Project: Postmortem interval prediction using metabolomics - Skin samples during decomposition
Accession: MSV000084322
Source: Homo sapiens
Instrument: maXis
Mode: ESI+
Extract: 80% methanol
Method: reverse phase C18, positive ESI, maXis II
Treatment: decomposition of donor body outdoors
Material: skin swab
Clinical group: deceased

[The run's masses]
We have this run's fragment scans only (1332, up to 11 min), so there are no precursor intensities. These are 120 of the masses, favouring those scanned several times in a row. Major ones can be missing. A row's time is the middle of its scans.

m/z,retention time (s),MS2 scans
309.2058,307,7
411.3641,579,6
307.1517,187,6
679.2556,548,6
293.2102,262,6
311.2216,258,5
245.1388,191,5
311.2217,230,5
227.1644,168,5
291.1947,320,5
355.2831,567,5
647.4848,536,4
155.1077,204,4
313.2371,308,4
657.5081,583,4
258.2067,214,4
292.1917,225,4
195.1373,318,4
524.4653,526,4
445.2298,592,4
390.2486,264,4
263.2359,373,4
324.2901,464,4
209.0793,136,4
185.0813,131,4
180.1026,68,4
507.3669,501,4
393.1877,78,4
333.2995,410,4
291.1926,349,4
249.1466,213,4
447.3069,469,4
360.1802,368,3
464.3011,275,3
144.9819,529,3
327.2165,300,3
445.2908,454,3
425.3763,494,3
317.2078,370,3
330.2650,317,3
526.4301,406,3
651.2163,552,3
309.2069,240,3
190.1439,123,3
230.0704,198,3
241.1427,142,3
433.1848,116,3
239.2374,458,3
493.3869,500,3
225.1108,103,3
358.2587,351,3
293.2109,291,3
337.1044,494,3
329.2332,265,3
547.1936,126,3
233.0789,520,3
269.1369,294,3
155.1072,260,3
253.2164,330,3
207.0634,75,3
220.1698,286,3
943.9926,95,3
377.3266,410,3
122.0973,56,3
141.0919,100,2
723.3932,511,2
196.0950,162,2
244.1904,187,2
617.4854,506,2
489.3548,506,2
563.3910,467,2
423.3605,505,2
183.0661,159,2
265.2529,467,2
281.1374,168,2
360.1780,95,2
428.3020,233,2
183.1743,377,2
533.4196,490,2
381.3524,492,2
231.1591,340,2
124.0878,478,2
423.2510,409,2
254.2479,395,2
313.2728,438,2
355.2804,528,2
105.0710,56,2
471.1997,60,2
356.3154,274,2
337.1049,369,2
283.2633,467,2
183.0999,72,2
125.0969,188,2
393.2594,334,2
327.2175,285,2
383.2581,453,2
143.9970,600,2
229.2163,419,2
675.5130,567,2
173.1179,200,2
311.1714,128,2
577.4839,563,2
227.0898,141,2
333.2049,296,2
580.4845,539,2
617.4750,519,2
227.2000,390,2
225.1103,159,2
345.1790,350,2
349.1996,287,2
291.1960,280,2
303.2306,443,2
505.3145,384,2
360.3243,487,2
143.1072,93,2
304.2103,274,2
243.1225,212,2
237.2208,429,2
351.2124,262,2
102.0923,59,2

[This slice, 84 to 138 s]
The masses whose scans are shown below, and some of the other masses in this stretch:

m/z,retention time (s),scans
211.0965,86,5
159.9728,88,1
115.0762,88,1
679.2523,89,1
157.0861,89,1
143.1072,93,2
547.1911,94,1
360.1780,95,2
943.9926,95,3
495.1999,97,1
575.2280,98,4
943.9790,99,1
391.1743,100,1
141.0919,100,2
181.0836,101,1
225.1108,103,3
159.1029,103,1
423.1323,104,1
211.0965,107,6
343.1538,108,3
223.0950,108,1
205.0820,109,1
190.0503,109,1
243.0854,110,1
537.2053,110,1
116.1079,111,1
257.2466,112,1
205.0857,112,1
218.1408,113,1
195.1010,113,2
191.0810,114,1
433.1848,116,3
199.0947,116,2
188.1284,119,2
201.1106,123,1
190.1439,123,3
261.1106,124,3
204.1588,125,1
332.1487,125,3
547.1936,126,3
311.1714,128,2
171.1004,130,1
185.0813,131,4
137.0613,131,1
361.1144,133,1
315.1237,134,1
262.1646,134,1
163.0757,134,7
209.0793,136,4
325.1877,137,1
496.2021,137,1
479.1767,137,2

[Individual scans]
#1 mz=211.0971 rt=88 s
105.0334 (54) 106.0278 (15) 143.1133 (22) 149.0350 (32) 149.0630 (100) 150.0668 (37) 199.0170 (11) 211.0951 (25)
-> Composition C11H15O4+; not identified further. A better scan would help confirm this.

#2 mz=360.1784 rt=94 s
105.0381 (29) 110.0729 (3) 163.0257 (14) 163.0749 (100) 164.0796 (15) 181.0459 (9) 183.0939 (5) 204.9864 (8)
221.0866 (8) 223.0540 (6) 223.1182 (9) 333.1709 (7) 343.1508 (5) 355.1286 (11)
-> [M+NH4]+ of C20H22O5; a weak lead is Di(propylene glycol) dibenzoate, CC(COCC(C)OC(=O)c1ccccc1)OC(=O)c1ccccc1 or something close to it. Estimated probability 0.56.
Fragment ions: 163.0749 = C10H11O2+ (C10H15NO3 lost); 333.1709 = C19H25O5+ (HCN lost); 343.1508 = C20H23O5+ (NH3 lost)
Candidates for C20H22O5 [M+NH4]+, with the chance of each: Di(propylene glycol) dibenzoate, CC(COCC(C)OC(=O)c1ccccc1)OC(=O)c1ccccc1: 0.13; 3-(3-benzoyloxypropoxy)propyl benzoate, O=C(OCCCOCCCOC(=O)c1ccccc1)c1ccccc1: 0.10; 2-(2-benzoyloxypropoxy)propyl benzoate, CC(COC(=O)c1ccccc1)OCC(C)OC(=O)c1ccccc1: 0.08; 2-(1-benzoyloxypropan-2-yloxy)propyl benzoate, CC(COC(=O)c1ccccc1)OC(C)COC(=O)c1ccccc1: 0.07; other: 0.62

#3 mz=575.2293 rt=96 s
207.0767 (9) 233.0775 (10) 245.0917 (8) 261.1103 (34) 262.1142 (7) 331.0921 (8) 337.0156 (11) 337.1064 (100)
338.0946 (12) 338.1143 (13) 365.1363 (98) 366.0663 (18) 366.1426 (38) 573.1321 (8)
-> Best ion formula, uncertain: C31H36NaO9+. A better scan would help confirm this. Estimated probability 0.66.
Fragment ions: 207.0767 = C13H12NaO+; 233.0775 = C11H14NaO4+; 245.0917 = C16H14NaO+; 331.0921 = C19H16NaO4+

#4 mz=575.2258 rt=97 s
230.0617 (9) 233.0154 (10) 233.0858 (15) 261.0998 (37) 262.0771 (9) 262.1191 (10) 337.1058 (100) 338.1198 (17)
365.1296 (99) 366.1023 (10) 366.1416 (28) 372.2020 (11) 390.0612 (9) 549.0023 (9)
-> Ion C31H36NaO9+, likely [M+Na]+ of C31H36O9; structure open. A better scan would help confirm this. Estimated probability 0.74.
Fragment ions: 261.0998 = C11H17O7+

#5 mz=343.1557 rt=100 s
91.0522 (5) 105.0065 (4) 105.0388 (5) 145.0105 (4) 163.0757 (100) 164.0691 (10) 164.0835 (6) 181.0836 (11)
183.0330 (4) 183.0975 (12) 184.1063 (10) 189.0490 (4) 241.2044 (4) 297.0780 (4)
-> Tentatively Di(propylene glycol) dibenzoate, CC(COCC(C)OC(=O)c1ccccc1)OC(=O)c1ccccc1 (C20H22O5, [M+H]+). Estimated probability 0.54. Likely class: Benzene and substituted derivatives.
Fragment ions: 163.0757 = C10H11O2+ (C10H12O3 lost)
Candidates for C20H22O5 [M+H]+, with the chance of each: Di(propylene glycol) dibenzoate, CC(COCC(C)OC(=O)c1ccccc1)OC(=O)c1ccccc1: 0.54; 2-(2-benzoyloxypropoxy)propyl benzoate, CC(COC(=O)c1ccccc1)OCC(C)OC(=O)c1ccccc1: 0.20; 3-(3-benzoyloxypropoxy)propyl benzoate, O=C(OCCCOCCCOC(=O)c1ccccc1)c1ccccc1: 0.06; 2-(1-benzoyloxypropan-2-yloxy)propyl benzoate, CC(COC(=O)c1ccccc1)OC(C)COC(=O)c1ccccc1: 0.06; other: 0.14

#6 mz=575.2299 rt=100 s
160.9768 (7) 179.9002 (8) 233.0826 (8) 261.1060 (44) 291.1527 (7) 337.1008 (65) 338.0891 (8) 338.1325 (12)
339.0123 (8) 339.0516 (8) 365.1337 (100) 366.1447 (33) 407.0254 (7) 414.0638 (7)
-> Best ion formula, uncertain: C31H36NaO9+. A better scan would help confirm this. Estimated probability 0.64.
Fragment ions: 233.0826 = C13H13O4+; 339.0516 = C18H11O7+; 365.1337 = C20H22NaO5+

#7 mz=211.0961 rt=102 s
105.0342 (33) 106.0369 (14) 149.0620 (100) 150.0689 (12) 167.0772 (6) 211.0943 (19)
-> Composition C11H15O4+; not identified further. A better scan would help confirm this. Much of the strong signal is not assigned to this ion.

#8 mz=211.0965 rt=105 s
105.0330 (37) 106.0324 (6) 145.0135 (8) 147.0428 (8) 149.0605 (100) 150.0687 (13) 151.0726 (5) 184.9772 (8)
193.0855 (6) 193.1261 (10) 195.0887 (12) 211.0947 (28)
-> Likely 2-(2-Hydroxyethoxy)ethyl benzoate, O=C(OCCOCCO)c1ccccc1 (C11H14O4, [M+H]+). Estimated probability 0.80. Likely class: Benzene and substituted derivatives.
Fragment ions: 105.0330 = C7H5O+ benzoyl; 147.0428 = C9H7O2+; 149.0605 = C9H9O2+ (C2H6O2 lost); 193.0855 = C11H13O3+ (H2O lost); 211.0947 = precursor
Candidates for C11H14O4 [M+H]+, with the chance of each: 2-(2-Hydroxyethoxy)ethyl benzoate, O=C(OCCOCCO)c1ccccc1: 0.80; other: 0.20

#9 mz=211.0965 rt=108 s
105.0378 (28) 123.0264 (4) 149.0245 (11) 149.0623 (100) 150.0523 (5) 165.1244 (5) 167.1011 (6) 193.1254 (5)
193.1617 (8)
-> Composition C11H15O4+; not identified further. A better scan would help confirm this. Much of the strong signal is not assigned to this ion.

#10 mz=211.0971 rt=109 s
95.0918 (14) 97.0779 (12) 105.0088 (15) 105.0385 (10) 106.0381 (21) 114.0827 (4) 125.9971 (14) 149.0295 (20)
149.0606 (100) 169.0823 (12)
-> Composition C11H15O4+; not identified further. A better scan would help confirm this.

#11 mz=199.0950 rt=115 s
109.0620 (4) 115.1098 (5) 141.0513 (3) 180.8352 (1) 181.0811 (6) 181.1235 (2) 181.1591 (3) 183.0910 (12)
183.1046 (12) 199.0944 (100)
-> Best ion formula, uncertain: C10H15O4+. A better scan would help confirm this.

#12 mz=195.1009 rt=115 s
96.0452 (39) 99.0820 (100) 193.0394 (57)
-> Best ion formula, uncertain: C11H15O3+. Estimated probability 0.51.
Fragment ions: 99.0820 = C6H11O+ (C5H4O2 lost)
Candidates for C11H14O3 [M+H]+, with the chance of each: 2-(furan-2-yl)-3a,4,5,6,7,7a-hexahydro-1,3-benzodioxole, c1coc(C2OC3CCCCC3O2)c1: 0.15; other: 0.85

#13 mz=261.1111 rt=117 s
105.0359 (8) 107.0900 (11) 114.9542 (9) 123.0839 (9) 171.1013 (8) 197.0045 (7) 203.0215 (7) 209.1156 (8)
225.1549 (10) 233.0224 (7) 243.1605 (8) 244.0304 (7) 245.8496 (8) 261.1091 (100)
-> Best ion formula, uncertain: C13H18NaO4+. Another ion of the same compound would help confirm this.

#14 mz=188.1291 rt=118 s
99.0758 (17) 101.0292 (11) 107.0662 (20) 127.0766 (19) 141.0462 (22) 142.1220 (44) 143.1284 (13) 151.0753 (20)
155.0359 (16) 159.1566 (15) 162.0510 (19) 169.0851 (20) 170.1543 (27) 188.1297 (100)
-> Composition C9H18NO3+; not identified further. A better scan would help confirm this. Much of the strong signal is not assigned to this ion.

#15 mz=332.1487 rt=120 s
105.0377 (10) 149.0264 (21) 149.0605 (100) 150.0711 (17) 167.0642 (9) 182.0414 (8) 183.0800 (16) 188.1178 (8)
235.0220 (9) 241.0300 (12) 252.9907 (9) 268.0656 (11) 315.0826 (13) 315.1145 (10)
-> Composition C18H22NO5+; not identified further. A better scan would help confirm this. Estimated probability 0.96.
Fragment ions: 149.0605 = C9H9O2+ (C9H13NO3 lost); 183.0800 = C13H11O+ (C5H11NO4 lost)

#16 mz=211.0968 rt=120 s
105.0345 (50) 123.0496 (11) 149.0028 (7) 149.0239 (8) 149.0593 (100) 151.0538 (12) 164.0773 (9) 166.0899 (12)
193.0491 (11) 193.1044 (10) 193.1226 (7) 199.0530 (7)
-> Tentatively 2-(2-Hydroxyethoxy)ethyl benzoate, O=C(OCCOCCO)c1ccccc1 (C11H14O4, [M+H]+). Estimated probability 0.60.
Fragment ions: 105.0345 = C7H5O+ (C4H10O3 lost); 149.0239 = C8H5O3+; 149.0593 = C9H9O2+ (C2H6O2 lost)
Candidates for C11H14O4 [M+H]+, with the chance of each: 2-(2-Hydroxyethoxy)ethyl benzoate, O=C(OCCOCCO)c1ccccc1: 0.60; other: 0.40

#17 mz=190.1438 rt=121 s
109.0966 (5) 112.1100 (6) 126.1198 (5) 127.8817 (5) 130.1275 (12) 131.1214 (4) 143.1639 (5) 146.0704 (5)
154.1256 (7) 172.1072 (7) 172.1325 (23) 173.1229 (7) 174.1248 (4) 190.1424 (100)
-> Best ion formula, uncertain: C9H20NO3+.

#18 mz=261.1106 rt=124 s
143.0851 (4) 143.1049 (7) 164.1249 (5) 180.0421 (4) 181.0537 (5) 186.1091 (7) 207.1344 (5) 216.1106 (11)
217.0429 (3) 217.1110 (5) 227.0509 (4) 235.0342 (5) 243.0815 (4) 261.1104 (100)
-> Best ion formula, uncertain: C13H18NaO4+. Another ion of the same compound would help confirm this.

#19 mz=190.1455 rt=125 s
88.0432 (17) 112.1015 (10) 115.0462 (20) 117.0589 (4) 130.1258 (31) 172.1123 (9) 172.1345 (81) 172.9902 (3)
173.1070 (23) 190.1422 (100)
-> Composition C9H20NO3+; not identified further. A better scan would help confirm this.

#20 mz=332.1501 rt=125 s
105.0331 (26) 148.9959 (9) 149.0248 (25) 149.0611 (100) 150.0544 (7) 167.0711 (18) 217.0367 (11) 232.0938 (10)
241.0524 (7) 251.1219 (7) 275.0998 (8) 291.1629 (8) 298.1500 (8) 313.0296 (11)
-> Likely Diethylene glycol dibenzoate, O=C(OCCOCCOC(=O)c1ccccc1)c1ccccc1 (C18H18O5, [M+NH4]+). A better scan would help confirm this. Estimated probability 0.73.
Fragment ions: 105.0331 = C7H5O+ benzoyl; 149.0248 = C8H5O3+ (C10H17NO2 lost); 149.0611 = C9H9O2+ (C9H13NO3 lost); 150.0544 = C8H8NO2+ (C10H14O3 lost); 167.0711 = C9H11O3+ (C9H11NO2 lost)
Candidates for C18H18O5 [M+NH4]+, with the chance of each: Diethylene glycol dibenzoate, O=C(OCCOCCOC(=O)c1ccccc1)c1ccccc1: 0.73; other: 0.27

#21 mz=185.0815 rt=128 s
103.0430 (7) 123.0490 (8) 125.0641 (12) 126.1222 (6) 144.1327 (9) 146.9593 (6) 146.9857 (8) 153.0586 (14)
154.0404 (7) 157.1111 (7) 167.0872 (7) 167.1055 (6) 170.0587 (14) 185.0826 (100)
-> Composition C9H13O4+; not identified further. A better scan would help confirm this.

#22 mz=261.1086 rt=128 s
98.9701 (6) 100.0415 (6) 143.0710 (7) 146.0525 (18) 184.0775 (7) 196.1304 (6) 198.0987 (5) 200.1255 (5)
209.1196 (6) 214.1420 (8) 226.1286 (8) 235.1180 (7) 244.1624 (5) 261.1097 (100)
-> Best ion formula, uncertain: C13H18NaO4+. Another ion of the same compound would help confirm this.

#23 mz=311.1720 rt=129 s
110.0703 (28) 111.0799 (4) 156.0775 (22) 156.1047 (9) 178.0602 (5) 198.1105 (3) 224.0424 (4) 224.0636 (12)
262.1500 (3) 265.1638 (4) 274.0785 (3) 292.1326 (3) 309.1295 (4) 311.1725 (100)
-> Ion C14H23N4O4+, likely [M+H]+ of C14H22N4O4; structure open. A better scan would help confirm this. Estimated probability 0.76.
Fragment ions: 110.0703 = C5H8N3+; 111.0799 = C7H11O+; 156.0775 = C6H10N3O2+ (C8H13NO2 lost); 178.0602 = C8H8N3O2+ (C6H15NO2 lost); 265.1638 = C13H21N4O2+ (CH2O2 lost); 311.1725 = precursor

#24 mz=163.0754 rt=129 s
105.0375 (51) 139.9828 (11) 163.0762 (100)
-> Composition C10H11O2+; not identified further. A better scan would help confirm this.

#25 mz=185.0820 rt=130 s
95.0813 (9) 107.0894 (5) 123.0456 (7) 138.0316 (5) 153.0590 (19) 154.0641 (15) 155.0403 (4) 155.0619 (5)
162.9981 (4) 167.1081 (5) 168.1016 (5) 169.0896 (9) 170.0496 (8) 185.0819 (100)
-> Composition C9H13O4+; not identified further. A better scan would help confirm this.

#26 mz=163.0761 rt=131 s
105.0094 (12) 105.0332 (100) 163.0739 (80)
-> Ion C10H11O2+, likely [M+H]+ of C10H10O2; structure open. A better scan would help confirm this. Estimated probability 0.78.
Fragment ions: 105.0332 = C7H5O+ (C3H6O lost); 163.0739 = precursor
Candidates for C10H10O2 [M+H]+, with the chance of each: Allyl benzoate, C=CCOC(=O)c1ccccc1: 0.28; Benzoylacetone, CC(=O)CC(=O)c1ccccc1: 0.08; 1-(7-methoxycyclohepta-1,3,4,6-tetraen-1-yl)ethanone, COC1=CC=C=CC=C1C(C)=O: 0.05; other: 0.59

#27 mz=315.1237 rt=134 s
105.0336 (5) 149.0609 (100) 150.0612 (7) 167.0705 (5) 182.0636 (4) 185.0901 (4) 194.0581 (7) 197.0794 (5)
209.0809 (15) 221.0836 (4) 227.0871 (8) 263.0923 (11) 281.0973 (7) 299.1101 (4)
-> [M+H]+ of C18H18O5; a weak lead is Diethylene glycol dibenzoate, O=C(OCCOCCOC(=O)c1ccccc1)c1ccccc1 or something close to it. A better scan would help confirm this. Estimated probability 0.55.
Fragment ions: 105.0336 = C7H5O+; 149.0609 = C9H9O2+ (C9H10O3 lost); 167.0705 = C9H11O3+ (C9H8O2 lost); 197.0794 = C10H13O4+ (C8H6O lost); 209.0809 = C11H13O4+ (C7H6O lost); 263.0923 = C14H15O5+ (C4H4 lost)
Candidates for C18H18O5 [M+H]+, with the chance of each: Diethylene glycol dibenzoate, O=C(OCCOCCOC(=O)c1ccccc1)c1ccccc1: 0.35; other: 0.65

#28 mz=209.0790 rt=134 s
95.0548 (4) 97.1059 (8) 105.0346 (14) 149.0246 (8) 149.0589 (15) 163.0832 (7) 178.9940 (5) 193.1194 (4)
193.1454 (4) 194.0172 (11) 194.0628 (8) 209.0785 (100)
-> Best ion formula, uncertain: C11H13O4+. A better scan would help confirm this.

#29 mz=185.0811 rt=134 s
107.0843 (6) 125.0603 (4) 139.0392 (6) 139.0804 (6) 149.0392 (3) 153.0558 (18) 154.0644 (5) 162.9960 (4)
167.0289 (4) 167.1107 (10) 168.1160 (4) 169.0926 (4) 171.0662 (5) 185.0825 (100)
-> Composition C9H13O4+; not identified further. Possibly formed in the source.

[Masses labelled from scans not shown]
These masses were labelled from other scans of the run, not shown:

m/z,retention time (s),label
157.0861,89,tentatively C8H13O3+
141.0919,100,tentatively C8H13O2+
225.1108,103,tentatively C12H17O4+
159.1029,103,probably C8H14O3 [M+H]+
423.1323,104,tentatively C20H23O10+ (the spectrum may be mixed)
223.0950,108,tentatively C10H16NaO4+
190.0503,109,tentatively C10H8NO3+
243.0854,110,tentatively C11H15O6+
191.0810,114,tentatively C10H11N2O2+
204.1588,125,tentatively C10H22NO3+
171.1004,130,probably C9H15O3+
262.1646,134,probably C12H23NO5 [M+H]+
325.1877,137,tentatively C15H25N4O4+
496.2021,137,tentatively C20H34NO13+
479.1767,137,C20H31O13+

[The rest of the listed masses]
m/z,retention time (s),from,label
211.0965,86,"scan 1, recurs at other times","probably C11H15O4+ (perhaps background, or a peak's tail)"
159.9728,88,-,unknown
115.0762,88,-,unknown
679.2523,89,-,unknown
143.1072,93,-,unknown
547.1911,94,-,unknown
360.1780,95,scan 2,"tentatively Di(propylene glycol) dibenzoate or an isomer, C20H22O5 [M+NH4]+, usually a lab contaminant"
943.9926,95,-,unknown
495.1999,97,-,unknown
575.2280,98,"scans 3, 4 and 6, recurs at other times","probably C31H36O9 [M+Na]+ (perhaps background, or a peak's tail)"
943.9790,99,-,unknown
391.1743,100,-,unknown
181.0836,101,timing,probably [M+Na]+ of the molecule that gives 159.1029 (C8H14O3)
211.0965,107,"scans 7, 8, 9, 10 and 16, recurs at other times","likely 2-(2-Hydroxyethoxy)ethyl benzoate, C11H14O4 [M+H]+, usually a lab contaminant (perhaps background, or a peak's tail)"
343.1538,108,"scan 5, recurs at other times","tentatively Di(propylene glycol) dibenzoate, C20H22O5 [M+H]+, usually a lab contaminant (perhaps background, or a peak's tail)"
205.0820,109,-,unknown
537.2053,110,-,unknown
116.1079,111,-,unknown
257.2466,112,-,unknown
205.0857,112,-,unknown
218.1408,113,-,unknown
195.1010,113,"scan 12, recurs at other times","tentatively C11H15O3+ (perhaps background, or a peak's tail)"
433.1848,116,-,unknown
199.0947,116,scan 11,tentatively C10H15O4+
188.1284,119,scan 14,probably C9H18NO3+ (the spectrum may be mixed)
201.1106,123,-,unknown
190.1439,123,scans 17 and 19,tentatively C9H20NO3+
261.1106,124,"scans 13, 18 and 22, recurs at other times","tentatively C13H18NaO4+ (perhaps background, or a peak's tail)"
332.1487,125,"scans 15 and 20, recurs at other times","likely Diethylene glycol dibenzoate, C18H18O5 [M+NH4]+, usually a lab contaminant (perhaps background, or a peak's tail)"
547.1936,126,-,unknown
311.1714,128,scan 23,probably C14H22N4O4 [M+H]+
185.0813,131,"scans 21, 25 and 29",probably C9H13O4+
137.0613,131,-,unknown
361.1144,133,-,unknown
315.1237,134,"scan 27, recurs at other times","tentatively Diethylene glycol dibenzoate or an isomer, C18H18O5 [M+H]+, usually a lab contaminant (perhaps background, or a peak's tail)"
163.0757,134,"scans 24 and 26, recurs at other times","probably C10H10O2 [M+H]+ (perhaps background, or a peak's tail)"
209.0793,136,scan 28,tentatively C11H13O4+

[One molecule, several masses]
- At 103 s, 2 masses probably come from one molecule, C8H14O3: 159.1029 [M+H]+ and 181.0836 [M+Na]+.